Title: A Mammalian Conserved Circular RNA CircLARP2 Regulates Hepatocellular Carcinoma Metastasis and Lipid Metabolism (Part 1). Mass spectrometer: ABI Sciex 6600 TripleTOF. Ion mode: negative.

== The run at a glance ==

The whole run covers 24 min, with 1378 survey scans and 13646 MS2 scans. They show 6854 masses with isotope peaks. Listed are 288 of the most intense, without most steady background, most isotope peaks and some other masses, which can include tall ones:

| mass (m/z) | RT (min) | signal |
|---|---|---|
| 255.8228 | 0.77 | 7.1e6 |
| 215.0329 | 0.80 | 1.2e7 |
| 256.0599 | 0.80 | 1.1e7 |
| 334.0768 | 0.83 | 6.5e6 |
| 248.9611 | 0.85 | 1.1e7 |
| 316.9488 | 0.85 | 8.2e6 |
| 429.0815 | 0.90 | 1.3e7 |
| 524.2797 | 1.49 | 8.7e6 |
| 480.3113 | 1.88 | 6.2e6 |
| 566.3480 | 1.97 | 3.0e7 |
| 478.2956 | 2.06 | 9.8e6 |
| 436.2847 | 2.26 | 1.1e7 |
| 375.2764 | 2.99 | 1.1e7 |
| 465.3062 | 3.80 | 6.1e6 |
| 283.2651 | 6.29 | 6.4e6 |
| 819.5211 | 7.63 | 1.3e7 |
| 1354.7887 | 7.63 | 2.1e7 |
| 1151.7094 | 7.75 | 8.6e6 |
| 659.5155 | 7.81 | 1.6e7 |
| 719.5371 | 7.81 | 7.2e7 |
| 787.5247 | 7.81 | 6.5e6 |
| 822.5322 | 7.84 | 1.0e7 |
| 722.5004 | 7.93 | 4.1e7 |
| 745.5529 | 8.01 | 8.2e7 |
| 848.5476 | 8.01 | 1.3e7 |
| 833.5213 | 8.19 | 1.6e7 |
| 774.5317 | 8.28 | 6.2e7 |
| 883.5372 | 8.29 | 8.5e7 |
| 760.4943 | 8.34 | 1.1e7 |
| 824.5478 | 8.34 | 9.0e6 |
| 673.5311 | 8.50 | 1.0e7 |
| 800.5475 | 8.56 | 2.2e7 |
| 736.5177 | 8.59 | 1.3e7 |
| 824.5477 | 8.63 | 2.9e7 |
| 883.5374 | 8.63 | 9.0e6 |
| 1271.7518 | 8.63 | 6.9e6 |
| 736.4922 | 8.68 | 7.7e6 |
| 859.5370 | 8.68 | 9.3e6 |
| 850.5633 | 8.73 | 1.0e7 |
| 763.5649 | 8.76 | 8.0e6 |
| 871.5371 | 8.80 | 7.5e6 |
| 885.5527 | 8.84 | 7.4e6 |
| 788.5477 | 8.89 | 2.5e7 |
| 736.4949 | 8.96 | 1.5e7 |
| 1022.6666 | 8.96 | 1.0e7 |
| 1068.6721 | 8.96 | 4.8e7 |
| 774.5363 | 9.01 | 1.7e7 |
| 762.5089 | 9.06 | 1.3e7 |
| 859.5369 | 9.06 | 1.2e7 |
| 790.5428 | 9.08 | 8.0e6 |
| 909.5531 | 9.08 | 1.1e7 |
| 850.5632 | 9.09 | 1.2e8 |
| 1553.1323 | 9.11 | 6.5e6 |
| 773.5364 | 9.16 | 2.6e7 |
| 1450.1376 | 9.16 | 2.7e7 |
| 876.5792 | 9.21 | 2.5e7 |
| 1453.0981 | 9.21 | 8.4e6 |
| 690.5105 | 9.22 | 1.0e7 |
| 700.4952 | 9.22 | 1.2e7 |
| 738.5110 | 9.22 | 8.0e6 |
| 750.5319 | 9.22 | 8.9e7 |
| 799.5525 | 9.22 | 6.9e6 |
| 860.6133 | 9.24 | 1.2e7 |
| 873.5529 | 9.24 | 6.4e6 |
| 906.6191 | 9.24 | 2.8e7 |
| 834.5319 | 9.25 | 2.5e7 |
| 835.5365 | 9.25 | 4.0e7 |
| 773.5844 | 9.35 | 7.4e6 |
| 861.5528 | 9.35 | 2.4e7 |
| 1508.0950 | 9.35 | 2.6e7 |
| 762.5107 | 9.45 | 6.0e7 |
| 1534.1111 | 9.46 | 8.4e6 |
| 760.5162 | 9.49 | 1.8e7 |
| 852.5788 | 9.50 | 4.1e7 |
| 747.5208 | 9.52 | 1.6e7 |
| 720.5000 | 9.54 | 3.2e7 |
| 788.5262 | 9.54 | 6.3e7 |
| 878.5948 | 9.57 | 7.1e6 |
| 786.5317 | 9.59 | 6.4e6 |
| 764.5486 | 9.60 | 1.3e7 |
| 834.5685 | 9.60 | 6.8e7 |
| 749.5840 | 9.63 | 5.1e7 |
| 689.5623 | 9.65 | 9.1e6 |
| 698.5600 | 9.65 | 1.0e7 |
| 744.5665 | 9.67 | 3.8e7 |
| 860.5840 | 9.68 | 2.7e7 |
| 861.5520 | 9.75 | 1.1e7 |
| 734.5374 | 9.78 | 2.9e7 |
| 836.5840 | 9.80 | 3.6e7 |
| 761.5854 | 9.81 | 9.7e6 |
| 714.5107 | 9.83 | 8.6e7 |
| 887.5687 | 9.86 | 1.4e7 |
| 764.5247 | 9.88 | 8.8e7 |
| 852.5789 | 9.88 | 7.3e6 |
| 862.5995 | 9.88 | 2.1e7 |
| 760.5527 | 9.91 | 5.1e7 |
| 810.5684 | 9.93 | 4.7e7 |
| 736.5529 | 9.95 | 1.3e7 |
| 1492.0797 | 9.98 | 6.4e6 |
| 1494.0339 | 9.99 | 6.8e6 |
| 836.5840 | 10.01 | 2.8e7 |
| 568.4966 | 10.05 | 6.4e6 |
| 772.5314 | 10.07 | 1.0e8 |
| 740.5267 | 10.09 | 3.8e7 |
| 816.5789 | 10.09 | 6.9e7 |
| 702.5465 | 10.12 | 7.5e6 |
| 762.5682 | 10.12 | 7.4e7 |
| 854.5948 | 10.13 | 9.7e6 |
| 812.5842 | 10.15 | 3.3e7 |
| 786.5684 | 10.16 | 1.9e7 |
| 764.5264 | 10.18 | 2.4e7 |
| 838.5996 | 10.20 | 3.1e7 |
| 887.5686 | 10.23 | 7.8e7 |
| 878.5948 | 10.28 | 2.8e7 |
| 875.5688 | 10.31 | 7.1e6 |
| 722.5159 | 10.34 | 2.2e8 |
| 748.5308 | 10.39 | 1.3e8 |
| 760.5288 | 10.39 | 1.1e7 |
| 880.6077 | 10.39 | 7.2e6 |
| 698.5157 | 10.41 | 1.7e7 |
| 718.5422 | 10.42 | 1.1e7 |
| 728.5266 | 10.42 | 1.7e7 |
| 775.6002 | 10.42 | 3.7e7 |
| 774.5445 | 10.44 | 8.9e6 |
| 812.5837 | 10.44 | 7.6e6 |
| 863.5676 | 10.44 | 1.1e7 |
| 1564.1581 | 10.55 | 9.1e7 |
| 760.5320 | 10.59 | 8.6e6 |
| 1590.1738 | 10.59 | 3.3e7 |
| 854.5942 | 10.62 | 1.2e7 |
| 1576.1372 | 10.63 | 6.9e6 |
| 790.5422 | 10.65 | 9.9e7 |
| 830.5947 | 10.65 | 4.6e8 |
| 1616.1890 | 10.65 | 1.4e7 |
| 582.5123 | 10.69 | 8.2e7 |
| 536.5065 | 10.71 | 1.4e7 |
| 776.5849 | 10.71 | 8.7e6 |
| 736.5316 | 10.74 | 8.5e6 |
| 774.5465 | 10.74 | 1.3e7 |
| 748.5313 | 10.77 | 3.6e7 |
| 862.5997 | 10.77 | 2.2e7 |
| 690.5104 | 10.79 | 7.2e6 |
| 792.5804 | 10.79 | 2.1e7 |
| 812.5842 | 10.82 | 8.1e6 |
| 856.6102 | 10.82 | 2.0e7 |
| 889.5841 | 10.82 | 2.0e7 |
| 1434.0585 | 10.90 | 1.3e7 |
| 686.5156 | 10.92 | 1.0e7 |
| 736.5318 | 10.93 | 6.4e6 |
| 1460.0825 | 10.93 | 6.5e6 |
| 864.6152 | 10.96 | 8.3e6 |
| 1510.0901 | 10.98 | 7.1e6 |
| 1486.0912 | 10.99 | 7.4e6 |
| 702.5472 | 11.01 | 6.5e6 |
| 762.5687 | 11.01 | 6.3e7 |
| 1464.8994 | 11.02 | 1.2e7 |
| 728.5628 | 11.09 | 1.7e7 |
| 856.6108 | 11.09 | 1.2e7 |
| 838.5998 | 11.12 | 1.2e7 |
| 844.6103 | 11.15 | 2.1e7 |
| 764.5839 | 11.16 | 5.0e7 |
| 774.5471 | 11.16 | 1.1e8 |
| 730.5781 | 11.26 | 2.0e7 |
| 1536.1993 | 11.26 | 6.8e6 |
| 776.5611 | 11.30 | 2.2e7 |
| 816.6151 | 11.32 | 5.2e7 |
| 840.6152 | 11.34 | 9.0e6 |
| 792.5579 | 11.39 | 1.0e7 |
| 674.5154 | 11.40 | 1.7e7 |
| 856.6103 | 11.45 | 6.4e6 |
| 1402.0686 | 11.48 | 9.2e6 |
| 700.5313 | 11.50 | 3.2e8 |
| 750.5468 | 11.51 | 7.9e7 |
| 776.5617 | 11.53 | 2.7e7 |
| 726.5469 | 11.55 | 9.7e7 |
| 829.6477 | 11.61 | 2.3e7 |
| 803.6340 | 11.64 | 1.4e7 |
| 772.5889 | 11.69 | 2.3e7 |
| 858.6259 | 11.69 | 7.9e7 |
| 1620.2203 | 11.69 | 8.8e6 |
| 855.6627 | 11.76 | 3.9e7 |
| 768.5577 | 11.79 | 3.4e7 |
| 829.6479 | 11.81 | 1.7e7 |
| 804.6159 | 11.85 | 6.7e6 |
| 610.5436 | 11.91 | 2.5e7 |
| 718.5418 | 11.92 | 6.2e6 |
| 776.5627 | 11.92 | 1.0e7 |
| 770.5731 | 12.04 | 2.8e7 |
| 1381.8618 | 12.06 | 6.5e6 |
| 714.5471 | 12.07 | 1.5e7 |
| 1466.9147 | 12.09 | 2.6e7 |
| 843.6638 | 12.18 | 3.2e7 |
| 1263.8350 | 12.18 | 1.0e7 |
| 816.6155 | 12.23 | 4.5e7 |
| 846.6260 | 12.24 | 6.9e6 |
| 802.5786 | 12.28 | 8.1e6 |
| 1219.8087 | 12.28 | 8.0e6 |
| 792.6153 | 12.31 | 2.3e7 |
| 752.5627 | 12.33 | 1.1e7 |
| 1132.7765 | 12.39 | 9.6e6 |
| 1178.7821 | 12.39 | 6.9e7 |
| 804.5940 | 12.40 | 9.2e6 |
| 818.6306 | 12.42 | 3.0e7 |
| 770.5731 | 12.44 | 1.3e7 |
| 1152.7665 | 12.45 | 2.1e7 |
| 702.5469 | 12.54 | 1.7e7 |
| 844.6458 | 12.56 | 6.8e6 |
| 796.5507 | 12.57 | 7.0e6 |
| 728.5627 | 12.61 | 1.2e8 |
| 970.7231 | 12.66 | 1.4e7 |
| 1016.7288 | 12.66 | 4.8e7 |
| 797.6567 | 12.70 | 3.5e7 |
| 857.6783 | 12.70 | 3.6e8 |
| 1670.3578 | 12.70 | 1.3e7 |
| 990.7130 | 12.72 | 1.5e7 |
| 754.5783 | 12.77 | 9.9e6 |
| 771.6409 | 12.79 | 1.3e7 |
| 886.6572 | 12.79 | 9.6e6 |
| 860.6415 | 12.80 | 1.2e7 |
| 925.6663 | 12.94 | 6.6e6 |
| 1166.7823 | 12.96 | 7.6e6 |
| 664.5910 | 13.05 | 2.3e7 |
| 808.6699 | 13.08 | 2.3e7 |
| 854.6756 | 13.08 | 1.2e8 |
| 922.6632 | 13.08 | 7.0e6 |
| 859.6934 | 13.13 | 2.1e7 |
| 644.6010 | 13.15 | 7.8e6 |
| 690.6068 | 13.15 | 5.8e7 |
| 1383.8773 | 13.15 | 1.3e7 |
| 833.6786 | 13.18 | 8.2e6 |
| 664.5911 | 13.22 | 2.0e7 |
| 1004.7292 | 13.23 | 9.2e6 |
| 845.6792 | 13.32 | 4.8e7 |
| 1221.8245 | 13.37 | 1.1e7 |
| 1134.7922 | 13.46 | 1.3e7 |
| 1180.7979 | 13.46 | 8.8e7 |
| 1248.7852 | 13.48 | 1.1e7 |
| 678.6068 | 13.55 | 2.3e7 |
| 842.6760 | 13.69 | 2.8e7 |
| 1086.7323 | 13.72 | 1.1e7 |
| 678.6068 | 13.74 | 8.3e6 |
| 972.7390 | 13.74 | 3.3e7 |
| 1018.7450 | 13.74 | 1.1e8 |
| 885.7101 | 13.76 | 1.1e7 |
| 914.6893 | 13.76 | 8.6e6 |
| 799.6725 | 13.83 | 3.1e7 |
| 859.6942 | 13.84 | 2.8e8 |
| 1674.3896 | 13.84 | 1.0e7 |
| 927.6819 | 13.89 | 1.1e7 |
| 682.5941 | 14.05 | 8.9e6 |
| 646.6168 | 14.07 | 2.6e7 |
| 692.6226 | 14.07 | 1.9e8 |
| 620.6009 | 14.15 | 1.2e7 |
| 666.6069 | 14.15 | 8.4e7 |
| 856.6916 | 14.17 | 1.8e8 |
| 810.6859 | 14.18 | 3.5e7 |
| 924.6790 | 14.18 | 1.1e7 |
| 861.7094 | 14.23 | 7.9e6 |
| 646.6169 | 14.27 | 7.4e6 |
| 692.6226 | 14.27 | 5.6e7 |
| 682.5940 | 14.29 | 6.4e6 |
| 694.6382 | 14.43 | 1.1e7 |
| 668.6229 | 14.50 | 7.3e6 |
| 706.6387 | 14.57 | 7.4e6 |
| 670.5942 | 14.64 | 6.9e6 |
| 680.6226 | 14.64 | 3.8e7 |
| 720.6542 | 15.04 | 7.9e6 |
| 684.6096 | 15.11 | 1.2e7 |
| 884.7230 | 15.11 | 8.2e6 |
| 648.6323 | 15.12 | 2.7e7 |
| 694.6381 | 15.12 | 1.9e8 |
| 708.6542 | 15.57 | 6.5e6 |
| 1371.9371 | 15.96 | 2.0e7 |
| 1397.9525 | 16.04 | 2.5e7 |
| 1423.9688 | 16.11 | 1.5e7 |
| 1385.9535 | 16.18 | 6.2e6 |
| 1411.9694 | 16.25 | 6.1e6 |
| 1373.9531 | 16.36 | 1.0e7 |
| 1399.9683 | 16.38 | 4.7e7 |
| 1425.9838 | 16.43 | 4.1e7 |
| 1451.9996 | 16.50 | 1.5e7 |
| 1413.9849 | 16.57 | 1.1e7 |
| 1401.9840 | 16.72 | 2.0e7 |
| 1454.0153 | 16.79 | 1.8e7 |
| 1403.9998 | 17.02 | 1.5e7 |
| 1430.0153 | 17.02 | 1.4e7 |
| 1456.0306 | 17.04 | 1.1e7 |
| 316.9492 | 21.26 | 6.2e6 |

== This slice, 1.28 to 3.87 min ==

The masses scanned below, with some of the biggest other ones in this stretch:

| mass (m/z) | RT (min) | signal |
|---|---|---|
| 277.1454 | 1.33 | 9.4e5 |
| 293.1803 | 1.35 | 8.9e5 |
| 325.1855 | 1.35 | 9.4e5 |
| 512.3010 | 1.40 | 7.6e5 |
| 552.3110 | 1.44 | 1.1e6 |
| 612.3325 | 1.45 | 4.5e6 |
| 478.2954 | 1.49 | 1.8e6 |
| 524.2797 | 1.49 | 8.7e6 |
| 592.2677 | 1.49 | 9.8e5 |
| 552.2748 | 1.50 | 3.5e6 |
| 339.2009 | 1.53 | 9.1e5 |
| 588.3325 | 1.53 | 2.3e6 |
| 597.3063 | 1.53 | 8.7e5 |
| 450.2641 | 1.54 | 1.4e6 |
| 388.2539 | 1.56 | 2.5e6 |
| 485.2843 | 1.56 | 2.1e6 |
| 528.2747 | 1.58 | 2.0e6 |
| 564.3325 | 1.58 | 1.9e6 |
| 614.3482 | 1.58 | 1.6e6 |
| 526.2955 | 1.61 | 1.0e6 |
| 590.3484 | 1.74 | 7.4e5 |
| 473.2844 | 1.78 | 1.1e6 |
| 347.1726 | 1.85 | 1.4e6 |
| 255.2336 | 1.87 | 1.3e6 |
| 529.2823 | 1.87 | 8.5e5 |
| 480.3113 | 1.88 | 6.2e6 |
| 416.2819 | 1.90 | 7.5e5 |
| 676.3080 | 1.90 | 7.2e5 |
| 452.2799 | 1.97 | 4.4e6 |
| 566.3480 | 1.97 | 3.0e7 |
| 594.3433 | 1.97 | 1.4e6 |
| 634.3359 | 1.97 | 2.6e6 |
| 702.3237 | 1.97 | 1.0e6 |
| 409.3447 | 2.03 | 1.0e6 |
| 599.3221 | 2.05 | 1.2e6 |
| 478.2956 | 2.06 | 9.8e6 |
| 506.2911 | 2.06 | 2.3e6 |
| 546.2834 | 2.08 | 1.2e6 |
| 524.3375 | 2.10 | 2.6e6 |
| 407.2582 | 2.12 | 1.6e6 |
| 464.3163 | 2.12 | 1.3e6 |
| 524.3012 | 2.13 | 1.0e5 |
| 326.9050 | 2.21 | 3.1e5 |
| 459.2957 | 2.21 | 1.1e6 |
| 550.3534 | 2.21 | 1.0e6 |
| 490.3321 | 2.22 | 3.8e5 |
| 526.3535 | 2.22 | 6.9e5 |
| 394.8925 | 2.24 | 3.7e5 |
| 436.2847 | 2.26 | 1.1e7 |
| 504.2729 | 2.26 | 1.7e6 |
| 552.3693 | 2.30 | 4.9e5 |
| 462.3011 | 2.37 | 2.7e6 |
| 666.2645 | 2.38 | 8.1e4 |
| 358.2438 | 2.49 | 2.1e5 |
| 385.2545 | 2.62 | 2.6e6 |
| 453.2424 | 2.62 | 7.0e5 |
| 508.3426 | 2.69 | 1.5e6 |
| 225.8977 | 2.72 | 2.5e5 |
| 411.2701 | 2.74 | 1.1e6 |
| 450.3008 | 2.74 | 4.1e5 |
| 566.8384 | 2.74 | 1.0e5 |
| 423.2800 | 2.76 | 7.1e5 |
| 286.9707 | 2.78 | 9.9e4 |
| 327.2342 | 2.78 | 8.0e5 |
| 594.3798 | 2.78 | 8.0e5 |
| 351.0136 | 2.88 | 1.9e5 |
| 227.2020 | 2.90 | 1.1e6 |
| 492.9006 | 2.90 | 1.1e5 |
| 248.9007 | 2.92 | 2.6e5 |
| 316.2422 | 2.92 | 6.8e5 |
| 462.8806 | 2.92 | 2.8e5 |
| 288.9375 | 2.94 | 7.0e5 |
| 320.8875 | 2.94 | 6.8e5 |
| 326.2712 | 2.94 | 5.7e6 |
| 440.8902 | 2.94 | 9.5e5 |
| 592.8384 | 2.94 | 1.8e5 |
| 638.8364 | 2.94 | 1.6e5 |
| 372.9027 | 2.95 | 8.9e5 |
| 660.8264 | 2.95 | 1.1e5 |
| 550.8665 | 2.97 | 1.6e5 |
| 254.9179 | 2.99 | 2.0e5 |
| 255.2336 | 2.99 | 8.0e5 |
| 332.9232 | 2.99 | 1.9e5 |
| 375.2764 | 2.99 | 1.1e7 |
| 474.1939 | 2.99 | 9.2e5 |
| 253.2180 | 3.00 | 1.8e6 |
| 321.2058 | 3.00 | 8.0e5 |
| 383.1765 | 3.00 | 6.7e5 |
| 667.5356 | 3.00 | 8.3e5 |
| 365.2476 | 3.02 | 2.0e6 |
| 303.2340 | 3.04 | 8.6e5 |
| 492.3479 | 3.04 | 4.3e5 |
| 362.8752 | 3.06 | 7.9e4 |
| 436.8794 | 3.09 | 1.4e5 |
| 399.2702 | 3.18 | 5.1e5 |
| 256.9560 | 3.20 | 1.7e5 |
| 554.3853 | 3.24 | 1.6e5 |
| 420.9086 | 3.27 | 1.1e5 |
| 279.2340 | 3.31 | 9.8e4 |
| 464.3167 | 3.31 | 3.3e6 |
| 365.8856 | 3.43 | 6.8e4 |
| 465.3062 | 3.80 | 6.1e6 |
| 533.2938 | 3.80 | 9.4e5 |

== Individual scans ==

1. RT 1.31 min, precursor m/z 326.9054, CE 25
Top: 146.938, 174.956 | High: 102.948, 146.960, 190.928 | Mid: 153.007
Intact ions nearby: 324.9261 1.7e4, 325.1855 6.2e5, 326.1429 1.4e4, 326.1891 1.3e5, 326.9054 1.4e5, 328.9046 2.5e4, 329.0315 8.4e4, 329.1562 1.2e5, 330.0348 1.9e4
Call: Likely inorganic or metal-containing ion. (p = 0.80)

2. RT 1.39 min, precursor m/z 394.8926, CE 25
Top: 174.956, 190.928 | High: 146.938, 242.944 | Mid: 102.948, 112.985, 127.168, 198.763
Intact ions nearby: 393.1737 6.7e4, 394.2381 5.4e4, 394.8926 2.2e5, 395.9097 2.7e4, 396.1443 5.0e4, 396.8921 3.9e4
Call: Likely inorganic or metal-containing ion. (p = 0.80)

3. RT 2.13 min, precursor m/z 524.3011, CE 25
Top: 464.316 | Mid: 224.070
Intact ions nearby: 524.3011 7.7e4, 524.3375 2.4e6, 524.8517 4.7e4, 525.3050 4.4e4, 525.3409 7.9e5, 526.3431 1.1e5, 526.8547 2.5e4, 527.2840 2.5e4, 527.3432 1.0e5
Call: Ion formula C24H47NO9P-; adduct and structure open. (p = 1.00). Likely class: Glycerophospholipids.
Fragment ions: 224.070 C7H15NO5P-

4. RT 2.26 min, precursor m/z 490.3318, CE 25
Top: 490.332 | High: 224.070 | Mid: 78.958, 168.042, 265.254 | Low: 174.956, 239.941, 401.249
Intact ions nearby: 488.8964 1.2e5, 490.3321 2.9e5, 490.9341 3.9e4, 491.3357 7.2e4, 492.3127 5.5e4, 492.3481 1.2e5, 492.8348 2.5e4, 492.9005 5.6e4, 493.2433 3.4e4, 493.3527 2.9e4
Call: Ion formula C25H49NO6P-; adduct and structure open. (p = 0.98). Likely class: Glycerophospholipids.
Fragment ions: 224.070 C7H15NO5P-; 265.254 C18H33O-; 401.249 C21H38O5P-; 490.332 precursor

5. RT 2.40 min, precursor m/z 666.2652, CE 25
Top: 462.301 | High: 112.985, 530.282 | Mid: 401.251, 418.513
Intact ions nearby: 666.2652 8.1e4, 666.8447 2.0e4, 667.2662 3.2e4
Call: C29H39F2N7O7P- fits the precursor's mass; [M-H]- of C29H40F2N7O7P. Structure not assigned.

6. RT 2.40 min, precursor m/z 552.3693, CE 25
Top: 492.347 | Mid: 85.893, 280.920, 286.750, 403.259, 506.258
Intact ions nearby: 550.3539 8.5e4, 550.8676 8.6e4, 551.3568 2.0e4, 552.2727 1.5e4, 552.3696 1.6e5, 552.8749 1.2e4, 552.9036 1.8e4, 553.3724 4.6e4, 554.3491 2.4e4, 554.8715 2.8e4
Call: Ion formula C27H55NO8P-; adduct and structure open. (p = 0.98).
Fragment ions: 492.347 C25H51NO6P-

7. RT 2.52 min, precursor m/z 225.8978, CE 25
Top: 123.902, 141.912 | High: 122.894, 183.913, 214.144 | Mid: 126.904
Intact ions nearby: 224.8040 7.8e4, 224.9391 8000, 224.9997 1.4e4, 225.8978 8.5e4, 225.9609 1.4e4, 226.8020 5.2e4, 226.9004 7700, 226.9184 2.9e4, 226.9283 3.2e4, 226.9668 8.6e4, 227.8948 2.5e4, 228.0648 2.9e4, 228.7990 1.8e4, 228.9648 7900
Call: Likely inorganic or metal-containing ion. (p = 0.80)

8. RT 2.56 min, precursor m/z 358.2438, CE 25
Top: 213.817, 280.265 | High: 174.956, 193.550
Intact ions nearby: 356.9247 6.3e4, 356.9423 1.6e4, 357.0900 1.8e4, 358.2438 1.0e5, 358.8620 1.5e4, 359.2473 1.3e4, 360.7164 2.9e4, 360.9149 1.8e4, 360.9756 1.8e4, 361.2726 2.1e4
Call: Ion formula C19H36NO3S-; adduct and structure open. A better scan would help confirm this. Some main peaks are unassigned, so the spectrum may be mixed.

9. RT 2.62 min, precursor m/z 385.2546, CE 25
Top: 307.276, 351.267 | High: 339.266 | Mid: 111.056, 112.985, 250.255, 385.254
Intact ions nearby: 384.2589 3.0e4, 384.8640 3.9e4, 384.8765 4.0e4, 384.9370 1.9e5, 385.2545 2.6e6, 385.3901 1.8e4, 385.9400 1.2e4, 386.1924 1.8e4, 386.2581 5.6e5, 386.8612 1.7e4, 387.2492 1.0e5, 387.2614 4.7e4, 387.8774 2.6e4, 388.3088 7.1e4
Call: Ion formula C20H37N2O3S-; adduct and structure open. (p = 0.97). Likely class: Carboxylic acids and derivatives.
Fragment ions: 250.255 C17H32N-; 307.276 C19H35N2O-; 339.266 C19H35N2O3-; 351.267 C20H35N2O3-; 385.254 precursor

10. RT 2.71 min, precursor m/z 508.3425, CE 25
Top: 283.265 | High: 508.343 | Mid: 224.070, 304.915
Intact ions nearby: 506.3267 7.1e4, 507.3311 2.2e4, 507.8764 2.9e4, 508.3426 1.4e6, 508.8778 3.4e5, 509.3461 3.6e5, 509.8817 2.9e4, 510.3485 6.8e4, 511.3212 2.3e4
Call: Ion formula C25H51NO7P-; adduct and structure open. (p = 1.00). Likely class: Glycerophospholipids.
Fragment ions: 224.070 C7H15NO5P-; 283.265 C18H35O2-; 508.343 precursor

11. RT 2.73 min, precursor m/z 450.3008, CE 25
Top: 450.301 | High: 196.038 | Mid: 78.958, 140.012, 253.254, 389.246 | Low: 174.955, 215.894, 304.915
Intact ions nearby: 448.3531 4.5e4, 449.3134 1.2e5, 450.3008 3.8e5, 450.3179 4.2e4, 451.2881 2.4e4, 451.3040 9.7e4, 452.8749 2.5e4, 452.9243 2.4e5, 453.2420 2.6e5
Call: Ion formula C22H45NO6P-; adduct and structure open. (p = 1.00). Likely class: Glycerophospholipids.
Fragment ions: 140.012 C2H7NO4P-; 196.038 C5H11NO5P-; 253.254 C17H33O-; 389.246 C20H38O5P-; 450.301 precursor

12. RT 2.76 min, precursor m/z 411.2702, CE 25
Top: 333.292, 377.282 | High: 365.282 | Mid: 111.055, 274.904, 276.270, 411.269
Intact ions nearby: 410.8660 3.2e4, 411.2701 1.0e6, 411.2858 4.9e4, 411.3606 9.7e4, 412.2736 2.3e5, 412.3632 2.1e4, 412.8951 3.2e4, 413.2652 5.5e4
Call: Ion formula C22H39N2O3S-; adduct and structure open. (p = 0.93).
Fragment ions: 276.270 C19H34N-; 333.292 C21H37N2O-; 365.282 C21H37N2O3-; 377.282 C22H37N2O3-; 411.269 precursor

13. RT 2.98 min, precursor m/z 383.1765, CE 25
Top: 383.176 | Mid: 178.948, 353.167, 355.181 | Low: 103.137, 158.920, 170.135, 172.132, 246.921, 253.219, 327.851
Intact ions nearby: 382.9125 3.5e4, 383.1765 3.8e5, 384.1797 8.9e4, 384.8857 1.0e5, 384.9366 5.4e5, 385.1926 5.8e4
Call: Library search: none. No formula scored well. Neutral losses: CO to 355.181, CH2O to 353.167.

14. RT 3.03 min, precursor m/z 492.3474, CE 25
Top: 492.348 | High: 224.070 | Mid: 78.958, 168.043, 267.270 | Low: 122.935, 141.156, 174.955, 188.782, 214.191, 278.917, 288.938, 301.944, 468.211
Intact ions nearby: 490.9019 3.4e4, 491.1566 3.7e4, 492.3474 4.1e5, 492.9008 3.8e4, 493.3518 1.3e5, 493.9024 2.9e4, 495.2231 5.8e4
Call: Ion formula C25H51NO6P-; adduct and structure open. (p = 0.97).
Fragment ions: 168.043 C4H11NO4P-; 224.070 C7H15NO5P-; 267.270 C18H35O-; 492.348 precursor

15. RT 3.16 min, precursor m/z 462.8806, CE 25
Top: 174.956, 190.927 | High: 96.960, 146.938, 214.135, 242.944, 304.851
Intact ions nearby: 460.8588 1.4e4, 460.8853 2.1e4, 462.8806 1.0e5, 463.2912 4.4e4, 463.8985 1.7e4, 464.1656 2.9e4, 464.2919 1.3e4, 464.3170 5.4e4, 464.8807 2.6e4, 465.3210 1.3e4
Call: Likely inorganic or metal-containing ion. (p = 0.80)

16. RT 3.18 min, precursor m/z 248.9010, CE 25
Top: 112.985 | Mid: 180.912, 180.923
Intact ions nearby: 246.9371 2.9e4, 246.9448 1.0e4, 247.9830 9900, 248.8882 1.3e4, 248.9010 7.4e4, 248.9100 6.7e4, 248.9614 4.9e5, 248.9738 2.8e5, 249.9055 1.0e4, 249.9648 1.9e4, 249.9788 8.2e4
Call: Likely inorganic or metal-containing ion. (p = 0.80) The spectrum may be mixed.

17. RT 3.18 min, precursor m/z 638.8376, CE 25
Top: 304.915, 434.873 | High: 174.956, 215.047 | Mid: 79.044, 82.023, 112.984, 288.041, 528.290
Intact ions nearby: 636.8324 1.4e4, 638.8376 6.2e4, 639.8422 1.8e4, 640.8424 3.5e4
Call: Likely inorganic or metal-containing ion. (p = 0.80)

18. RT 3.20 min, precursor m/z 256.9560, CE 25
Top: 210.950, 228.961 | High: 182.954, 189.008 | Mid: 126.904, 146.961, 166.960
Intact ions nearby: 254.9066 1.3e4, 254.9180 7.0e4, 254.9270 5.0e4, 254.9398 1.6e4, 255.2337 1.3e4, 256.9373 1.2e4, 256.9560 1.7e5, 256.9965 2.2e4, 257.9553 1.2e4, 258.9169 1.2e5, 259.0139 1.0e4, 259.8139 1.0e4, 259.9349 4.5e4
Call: Likely inorganic or metal-containing ion. (p = 0.80)

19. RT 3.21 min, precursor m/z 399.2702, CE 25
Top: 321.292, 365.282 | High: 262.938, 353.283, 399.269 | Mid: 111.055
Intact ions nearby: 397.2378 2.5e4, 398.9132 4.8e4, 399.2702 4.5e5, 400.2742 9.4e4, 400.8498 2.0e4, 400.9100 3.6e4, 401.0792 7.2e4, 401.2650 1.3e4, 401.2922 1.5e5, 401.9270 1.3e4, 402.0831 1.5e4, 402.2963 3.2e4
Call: Likely formula C21H40N2O3S ([M-H]-, ion C21H39N2O3S-). (p = 0.80).
Fragment ions: 321.292 C20H37N2O-; 353.283 C20H37N2O3-; 365.282 C21H37N2O3-; 399.269 precursor

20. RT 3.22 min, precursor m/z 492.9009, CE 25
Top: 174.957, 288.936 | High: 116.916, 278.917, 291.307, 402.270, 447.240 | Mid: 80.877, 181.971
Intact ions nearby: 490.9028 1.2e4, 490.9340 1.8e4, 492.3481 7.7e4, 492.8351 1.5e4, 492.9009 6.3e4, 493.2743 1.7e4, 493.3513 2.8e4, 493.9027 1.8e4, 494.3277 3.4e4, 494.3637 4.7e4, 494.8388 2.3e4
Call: Likely inorganic or metal-containing ion. (p = 0.80)

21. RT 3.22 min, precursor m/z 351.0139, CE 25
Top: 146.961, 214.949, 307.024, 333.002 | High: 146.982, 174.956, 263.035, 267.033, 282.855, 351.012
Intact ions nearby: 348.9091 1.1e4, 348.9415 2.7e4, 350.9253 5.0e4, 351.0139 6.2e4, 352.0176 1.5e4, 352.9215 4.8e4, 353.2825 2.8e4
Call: Ion formula C16H8NaO8-; adduct and structure open. This ion alone may not settle the call. Some main peaks are unassigned, so the spectrum may be mixed.

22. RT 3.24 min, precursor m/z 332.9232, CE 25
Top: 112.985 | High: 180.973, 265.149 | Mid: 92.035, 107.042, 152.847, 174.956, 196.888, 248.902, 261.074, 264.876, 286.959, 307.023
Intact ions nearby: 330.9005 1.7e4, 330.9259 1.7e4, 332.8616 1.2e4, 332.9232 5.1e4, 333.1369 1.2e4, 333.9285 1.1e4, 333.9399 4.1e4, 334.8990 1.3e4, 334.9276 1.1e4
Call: Likely inorganic or metal-containing ion. A better scan would help confirm this. (p = 0.78)

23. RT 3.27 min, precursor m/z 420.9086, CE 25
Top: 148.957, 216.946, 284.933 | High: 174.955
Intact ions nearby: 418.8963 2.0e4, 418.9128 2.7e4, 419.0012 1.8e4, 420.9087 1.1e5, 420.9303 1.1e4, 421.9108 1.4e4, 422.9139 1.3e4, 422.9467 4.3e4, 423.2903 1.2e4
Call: Likely inorganic or metal-containing ion. (p = 0.80)

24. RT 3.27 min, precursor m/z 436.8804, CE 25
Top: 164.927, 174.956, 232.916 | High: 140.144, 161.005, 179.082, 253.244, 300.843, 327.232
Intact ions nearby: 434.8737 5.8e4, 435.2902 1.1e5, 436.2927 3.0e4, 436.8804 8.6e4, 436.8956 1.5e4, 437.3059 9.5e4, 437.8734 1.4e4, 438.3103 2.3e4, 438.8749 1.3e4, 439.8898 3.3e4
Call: Likely inorganic or metal-containing ion. (p = 0.80) The spectrum may be mixed.

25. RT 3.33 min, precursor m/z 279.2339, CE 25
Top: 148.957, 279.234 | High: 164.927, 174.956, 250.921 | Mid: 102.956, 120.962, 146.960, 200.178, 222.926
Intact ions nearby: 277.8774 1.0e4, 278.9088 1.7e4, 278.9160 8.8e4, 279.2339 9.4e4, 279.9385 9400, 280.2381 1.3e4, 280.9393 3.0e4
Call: Ion formula C18H31O2-; adduct and structure open. Some main peaks are unassigned, so the spectrum may be mixed. The spectrum may be mixed.

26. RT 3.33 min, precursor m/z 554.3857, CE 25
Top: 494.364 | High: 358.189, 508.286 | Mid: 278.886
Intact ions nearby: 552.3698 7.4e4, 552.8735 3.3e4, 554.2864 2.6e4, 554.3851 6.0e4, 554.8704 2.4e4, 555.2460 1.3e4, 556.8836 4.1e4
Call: Likely formula C26H56NO6P ([M+HCOO]-, ion C27H57NO8P-). (p = 0.74). Likely class: Glycerophospholipids. A better scan would help confirm this.
Chance of each structure for C26H56NO6P [M+HCOO]-: CCCCCCCCCCCCCCCCCOCC(COP(=O)([O-])OCC[N+](C)(C)C)OC: 0.05; something else: 0.95
Fragment ions: 494.364 C25H53NO6P-

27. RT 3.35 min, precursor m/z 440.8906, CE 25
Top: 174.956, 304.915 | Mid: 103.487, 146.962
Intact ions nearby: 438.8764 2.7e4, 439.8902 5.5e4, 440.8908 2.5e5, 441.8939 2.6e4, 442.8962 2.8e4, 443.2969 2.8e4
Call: Likely inorganic or metal-containing ion. A better scan would help confirm this. (p = 0.78)

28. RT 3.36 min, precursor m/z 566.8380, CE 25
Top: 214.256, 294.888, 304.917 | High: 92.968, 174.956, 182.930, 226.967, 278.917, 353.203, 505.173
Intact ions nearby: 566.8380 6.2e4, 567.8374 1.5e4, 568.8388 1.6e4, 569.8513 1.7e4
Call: Likely inorganic or metal-containing ion. (p = 0.65)

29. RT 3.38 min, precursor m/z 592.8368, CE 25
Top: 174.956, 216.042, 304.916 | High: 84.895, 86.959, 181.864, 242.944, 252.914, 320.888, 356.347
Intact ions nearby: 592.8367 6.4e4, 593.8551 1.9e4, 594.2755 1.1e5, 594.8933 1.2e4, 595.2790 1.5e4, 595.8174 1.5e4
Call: Likely inorganic or metal-containing ion. (p = 0.65)

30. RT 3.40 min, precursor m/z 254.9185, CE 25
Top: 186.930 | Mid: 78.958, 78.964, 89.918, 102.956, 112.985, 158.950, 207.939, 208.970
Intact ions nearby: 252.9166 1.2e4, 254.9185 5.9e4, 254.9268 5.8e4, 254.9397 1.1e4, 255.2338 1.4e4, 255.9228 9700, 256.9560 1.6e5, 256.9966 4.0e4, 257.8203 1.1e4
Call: Likely inorganic or metal-containing ion. (p = 0.80) The spectrum may be mixed.

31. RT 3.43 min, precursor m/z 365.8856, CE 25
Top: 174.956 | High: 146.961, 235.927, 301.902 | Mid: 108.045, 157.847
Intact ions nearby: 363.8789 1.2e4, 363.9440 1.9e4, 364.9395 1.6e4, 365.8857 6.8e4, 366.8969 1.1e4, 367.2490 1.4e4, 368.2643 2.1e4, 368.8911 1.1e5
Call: Likely inorganic or metal-containing ion. (p = 0.80)

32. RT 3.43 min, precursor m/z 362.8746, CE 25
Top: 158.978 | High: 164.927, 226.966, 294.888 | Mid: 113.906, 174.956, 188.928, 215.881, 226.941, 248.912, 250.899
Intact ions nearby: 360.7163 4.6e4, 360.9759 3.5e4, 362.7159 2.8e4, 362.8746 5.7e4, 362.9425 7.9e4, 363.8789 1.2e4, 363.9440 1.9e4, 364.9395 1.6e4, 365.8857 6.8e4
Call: Likely inorganic or metal-containing ion. (p = 0.80) The spectrum may be mixed.

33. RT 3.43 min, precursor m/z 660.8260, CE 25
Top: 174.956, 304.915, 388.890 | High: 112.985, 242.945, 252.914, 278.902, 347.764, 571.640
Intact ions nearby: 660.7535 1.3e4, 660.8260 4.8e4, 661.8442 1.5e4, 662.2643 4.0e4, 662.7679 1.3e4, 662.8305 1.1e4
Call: Likely inorganic or metal-containing ion. (p = 0.80)

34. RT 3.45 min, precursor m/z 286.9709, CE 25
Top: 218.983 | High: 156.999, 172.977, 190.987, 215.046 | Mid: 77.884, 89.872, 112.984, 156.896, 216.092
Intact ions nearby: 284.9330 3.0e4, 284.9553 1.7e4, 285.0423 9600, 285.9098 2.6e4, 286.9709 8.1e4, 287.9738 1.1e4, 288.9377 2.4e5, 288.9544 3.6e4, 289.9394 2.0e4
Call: Likely inorganic or metal-containing ion. (p = 0.80)

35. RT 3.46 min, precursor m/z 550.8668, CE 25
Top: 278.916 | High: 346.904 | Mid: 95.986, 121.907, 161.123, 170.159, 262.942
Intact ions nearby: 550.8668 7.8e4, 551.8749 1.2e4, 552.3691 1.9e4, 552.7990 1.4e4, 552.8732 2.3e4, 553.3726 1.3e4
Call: Likely inorganic or metal-containing ion. (p = 0.80)

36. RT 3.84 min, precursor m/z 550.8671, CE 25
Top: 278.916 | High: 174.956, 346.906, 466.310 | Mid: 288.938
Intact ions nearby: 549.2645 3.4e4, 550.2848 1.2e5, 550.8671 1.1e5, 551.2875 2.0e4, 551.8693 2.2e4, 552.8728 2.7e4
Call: Likely inorganic or metal-containing ion. (p = 0.65)

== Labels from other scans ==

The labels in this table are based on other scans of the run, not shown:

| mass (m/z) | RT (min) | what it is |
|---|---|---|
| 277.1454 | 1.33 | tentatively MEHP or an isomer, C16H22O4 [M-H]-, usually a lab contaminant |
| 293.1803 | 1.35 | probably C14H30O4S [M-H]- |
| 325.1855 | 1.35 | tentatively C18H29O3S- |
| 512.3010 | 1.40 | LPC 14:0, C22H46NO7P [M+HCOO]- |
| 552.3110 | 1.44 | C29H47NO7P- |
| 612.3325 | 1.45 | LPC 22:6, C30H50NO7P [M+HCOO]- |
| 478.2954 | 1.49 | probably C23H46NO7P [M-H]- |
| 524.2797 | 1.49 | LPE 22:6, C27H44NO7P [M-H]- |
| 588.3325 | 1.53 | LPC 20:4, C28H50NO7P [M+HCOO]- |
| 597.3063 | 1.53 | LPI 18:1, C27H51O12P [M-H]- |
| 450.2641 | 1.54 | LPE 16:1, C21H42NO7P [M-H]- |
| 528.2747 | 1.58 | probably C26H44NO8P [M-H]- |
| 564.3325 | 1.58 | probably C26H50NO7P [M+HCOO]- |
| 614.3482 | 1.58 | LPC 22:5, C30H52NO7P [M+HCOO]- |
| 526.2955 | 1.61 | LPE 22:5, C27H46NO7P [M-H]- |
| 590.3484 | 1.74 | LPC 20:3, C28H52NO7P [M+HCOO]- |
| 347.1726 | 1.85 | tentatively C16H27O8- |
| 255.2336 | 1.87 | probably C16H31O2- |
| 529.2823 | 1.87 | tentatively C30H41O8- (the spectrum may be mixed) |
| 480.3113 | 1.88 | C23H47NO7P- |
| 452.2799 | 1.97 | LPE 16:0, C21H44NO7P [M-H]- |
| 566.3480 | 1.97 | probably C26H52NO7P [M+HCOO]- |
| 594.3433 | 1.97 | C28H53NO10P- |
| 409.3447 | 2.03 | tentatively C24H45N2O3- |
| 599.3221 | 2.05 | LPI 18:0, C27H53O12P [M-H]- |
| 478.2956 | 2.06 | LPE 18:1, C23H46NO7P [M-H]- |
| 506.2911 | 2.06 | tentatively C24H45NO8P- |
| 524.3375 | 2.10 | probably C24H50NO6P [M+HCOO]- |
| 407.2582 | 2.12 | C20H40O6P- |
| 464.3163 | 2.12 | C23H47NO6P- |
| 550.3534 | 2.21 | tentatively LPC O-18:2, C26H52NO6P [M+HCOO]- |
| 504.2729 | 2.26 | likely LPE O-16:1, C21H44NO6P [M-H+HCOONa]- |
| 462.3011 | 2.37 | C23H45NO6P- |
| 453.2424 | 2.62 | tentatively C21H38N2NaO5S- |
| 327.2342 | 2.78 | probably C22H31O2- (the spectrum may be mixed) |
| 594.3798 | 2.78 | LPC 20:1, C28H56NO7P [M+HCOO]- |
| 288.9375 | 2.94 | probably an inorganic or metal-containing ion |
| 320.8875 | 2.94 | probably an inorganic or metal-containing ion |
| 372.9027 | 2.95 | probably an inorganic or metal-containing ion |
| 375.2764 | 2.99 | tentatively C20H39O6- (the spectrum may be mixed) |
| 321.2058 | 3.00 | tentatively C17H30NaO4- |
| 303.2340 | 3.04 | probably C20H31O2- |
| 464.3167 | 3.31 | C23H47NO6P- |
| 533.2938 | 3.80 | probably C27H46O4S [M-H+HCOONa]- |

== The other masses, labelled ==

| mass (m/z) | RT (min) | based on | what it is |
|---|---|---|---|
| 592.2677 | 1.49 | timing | probably [M-H+HCOONa]- of the molecule that gives 524.2797 (LPE 22:6) |
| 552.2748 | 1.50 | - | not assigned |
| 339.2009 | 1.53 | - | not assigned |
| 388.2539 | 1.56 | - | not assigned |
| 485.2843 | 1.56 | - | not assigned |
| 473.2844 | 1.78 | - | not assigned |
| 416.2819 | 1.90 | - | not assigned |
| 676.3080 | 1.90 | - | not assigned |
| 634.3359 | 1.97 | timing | probably [M+HCOO+HCOONa]- of the molecule that gives 566.3480 (C26H52NO7P) |
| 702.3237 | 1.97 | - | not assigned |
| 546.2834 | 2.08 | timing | probably [M-H+HCOONa]- of the molecule that gives 478.2956 (LPE 18:1) |
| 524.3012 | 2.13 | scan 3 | C24H47NO9P- |
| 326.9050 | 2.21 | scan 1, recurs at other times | probably an inorganic or metal-containing ion (perhaps background, or a peak's tail) |
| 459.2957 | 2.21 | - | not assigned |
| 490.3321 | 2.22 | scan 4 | C25H49NO6P- |
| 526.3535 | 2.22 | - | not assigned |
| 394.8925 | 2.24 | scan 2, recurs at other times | probably an inorganic or metal-containing ion (perhaps background, or a peak's tail) |
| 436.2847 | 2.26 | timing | probably [M-H]- of the molecule that gives 504.2729 (likely LPE O-16:1) |
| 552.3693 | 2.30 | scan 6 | C27H55NO8P- |
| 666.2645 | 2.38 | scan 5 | probably C29H40F2N7O7P [M-H]- |
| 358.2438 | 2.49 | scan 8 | probably C19H36NO3S- (the spectrum may be mixed) |
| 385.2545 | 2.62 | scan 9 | C20H37N2O3S- |
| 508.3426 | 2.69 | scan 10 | C25H51NO7P- |
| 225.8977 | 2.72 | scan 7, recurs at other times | probably an inorganic or metal-containing ion (perhaps background, or a peak's tail) |
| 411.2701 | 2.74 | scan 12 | C22H39N2O3S- |
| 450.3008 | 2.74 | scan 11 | C22H45NO6P- |
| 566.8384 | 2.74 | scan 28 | probably an inorganic or metal-containing ion |
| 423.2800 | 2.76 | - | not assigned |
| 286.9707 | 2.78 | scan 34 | probably an inorganic or metal-containing ion |
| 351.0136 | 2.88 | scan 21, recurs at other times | probably C16H8NaO8- (the spectrum may be mixed) (perhaps background, or a peak's tail) |
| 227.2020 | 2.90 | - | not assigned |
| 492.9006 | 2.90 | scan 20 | probably an inorganic or metal-containing ion |
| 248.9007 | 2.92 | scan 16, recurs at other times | probably an inorganic or metal-containing ion (perhaps background, or a peak's tail) |
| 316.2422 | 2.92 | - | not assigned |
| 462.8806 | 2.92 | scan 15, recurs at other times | probably an inorganic or metal-containing ion (perhaps background, or a peak's tail) |
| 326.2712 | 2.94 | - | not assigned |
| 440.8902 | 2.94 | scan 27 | probably an inorganic or metal-containing ion |
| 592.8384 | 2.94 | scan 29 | probably an inorganic or metal-containing ion |
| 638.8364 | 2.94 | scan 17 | probably an inorganic or metal-containing ion |
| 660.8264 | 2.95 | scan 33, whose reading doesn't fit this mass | not assigned |
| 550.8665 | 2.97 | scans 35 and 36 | probably an inorganic or metal-containing ion |
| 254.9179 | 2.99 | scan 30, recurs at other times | probably an inorganic or metal-containing ion (perhaps background, or a peak's tail) |
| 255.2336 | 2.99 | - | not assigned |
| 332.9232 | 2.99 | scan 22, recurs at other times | probably an inorganic or metal-containing ion (perhaps background, or a peak's tail) |
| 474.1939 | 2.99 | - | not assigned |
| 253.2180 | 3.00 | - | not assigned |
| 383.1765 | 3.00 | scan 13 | not assigned |
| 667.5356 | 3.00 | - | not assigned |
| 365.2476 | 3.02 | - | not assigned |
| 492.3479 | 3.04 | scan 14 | C25H51NO6P- |
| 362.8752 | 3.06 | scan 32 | probably an inorganic or metal-containing ion |
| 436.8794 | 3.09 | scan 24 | probably an inorganic or metal-containing ion |
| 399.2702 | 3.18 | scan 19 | probably C21H40N2O3S [M-H]- |
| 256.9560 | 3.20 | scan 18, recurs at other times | probably an inorganic or metal-containing ion (perhaps background, or a peak's tail) |
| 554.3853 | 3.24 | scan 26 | probably C26H56NO6P [M+HCOO]- |
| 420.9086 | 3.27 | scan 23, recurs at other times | probably an inorganic or metal-containing ion (perhaps background, or a peak's tail) |
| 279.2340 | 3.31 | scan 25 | probably C18H31O2- (the spectrum may be mixed) |
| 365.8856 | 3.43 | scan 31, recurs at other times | probably an inorganic or metal-containing ion (perhaps background, or a peak's tail) |
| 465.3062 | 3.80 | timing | probably [M-H]- of the molecule that gives 533.2938 (C27H46O4S) |

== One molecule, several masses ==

- At 1.49 min, 2 masses probably come from one molecule, LPE 22:6 (C27H44NO7P): 524.2797 [M-H]- and 592.2677 [M-H+HCOONa]-.
- At 1.97 min, 2 masses probably come from one molecule, C26H52NO7P: 566.3480 [M+HCOO]- and 634.3359 [M+HCOO+HCOONa]-.
- At 2.06 min, 2 masses probably come from one molecule, LPE 18:1 (C23H46NO7P): 478.2956 [M-H]- and 546.2834 [M-H+HCOONa]-.
- At 2.26 min, 2 masses probably come from one molecule, likely LPE O-16:1 (C21H44NO6P): 504.2729 [M-H+HCOONa]- and 436.2847 [M-H]-.
- At 3.80 min, 2 masses probably come from one molecule, C27H46O4S: 533.2938 [M-H+HCOONa]- and 465.3062 [M-H]-.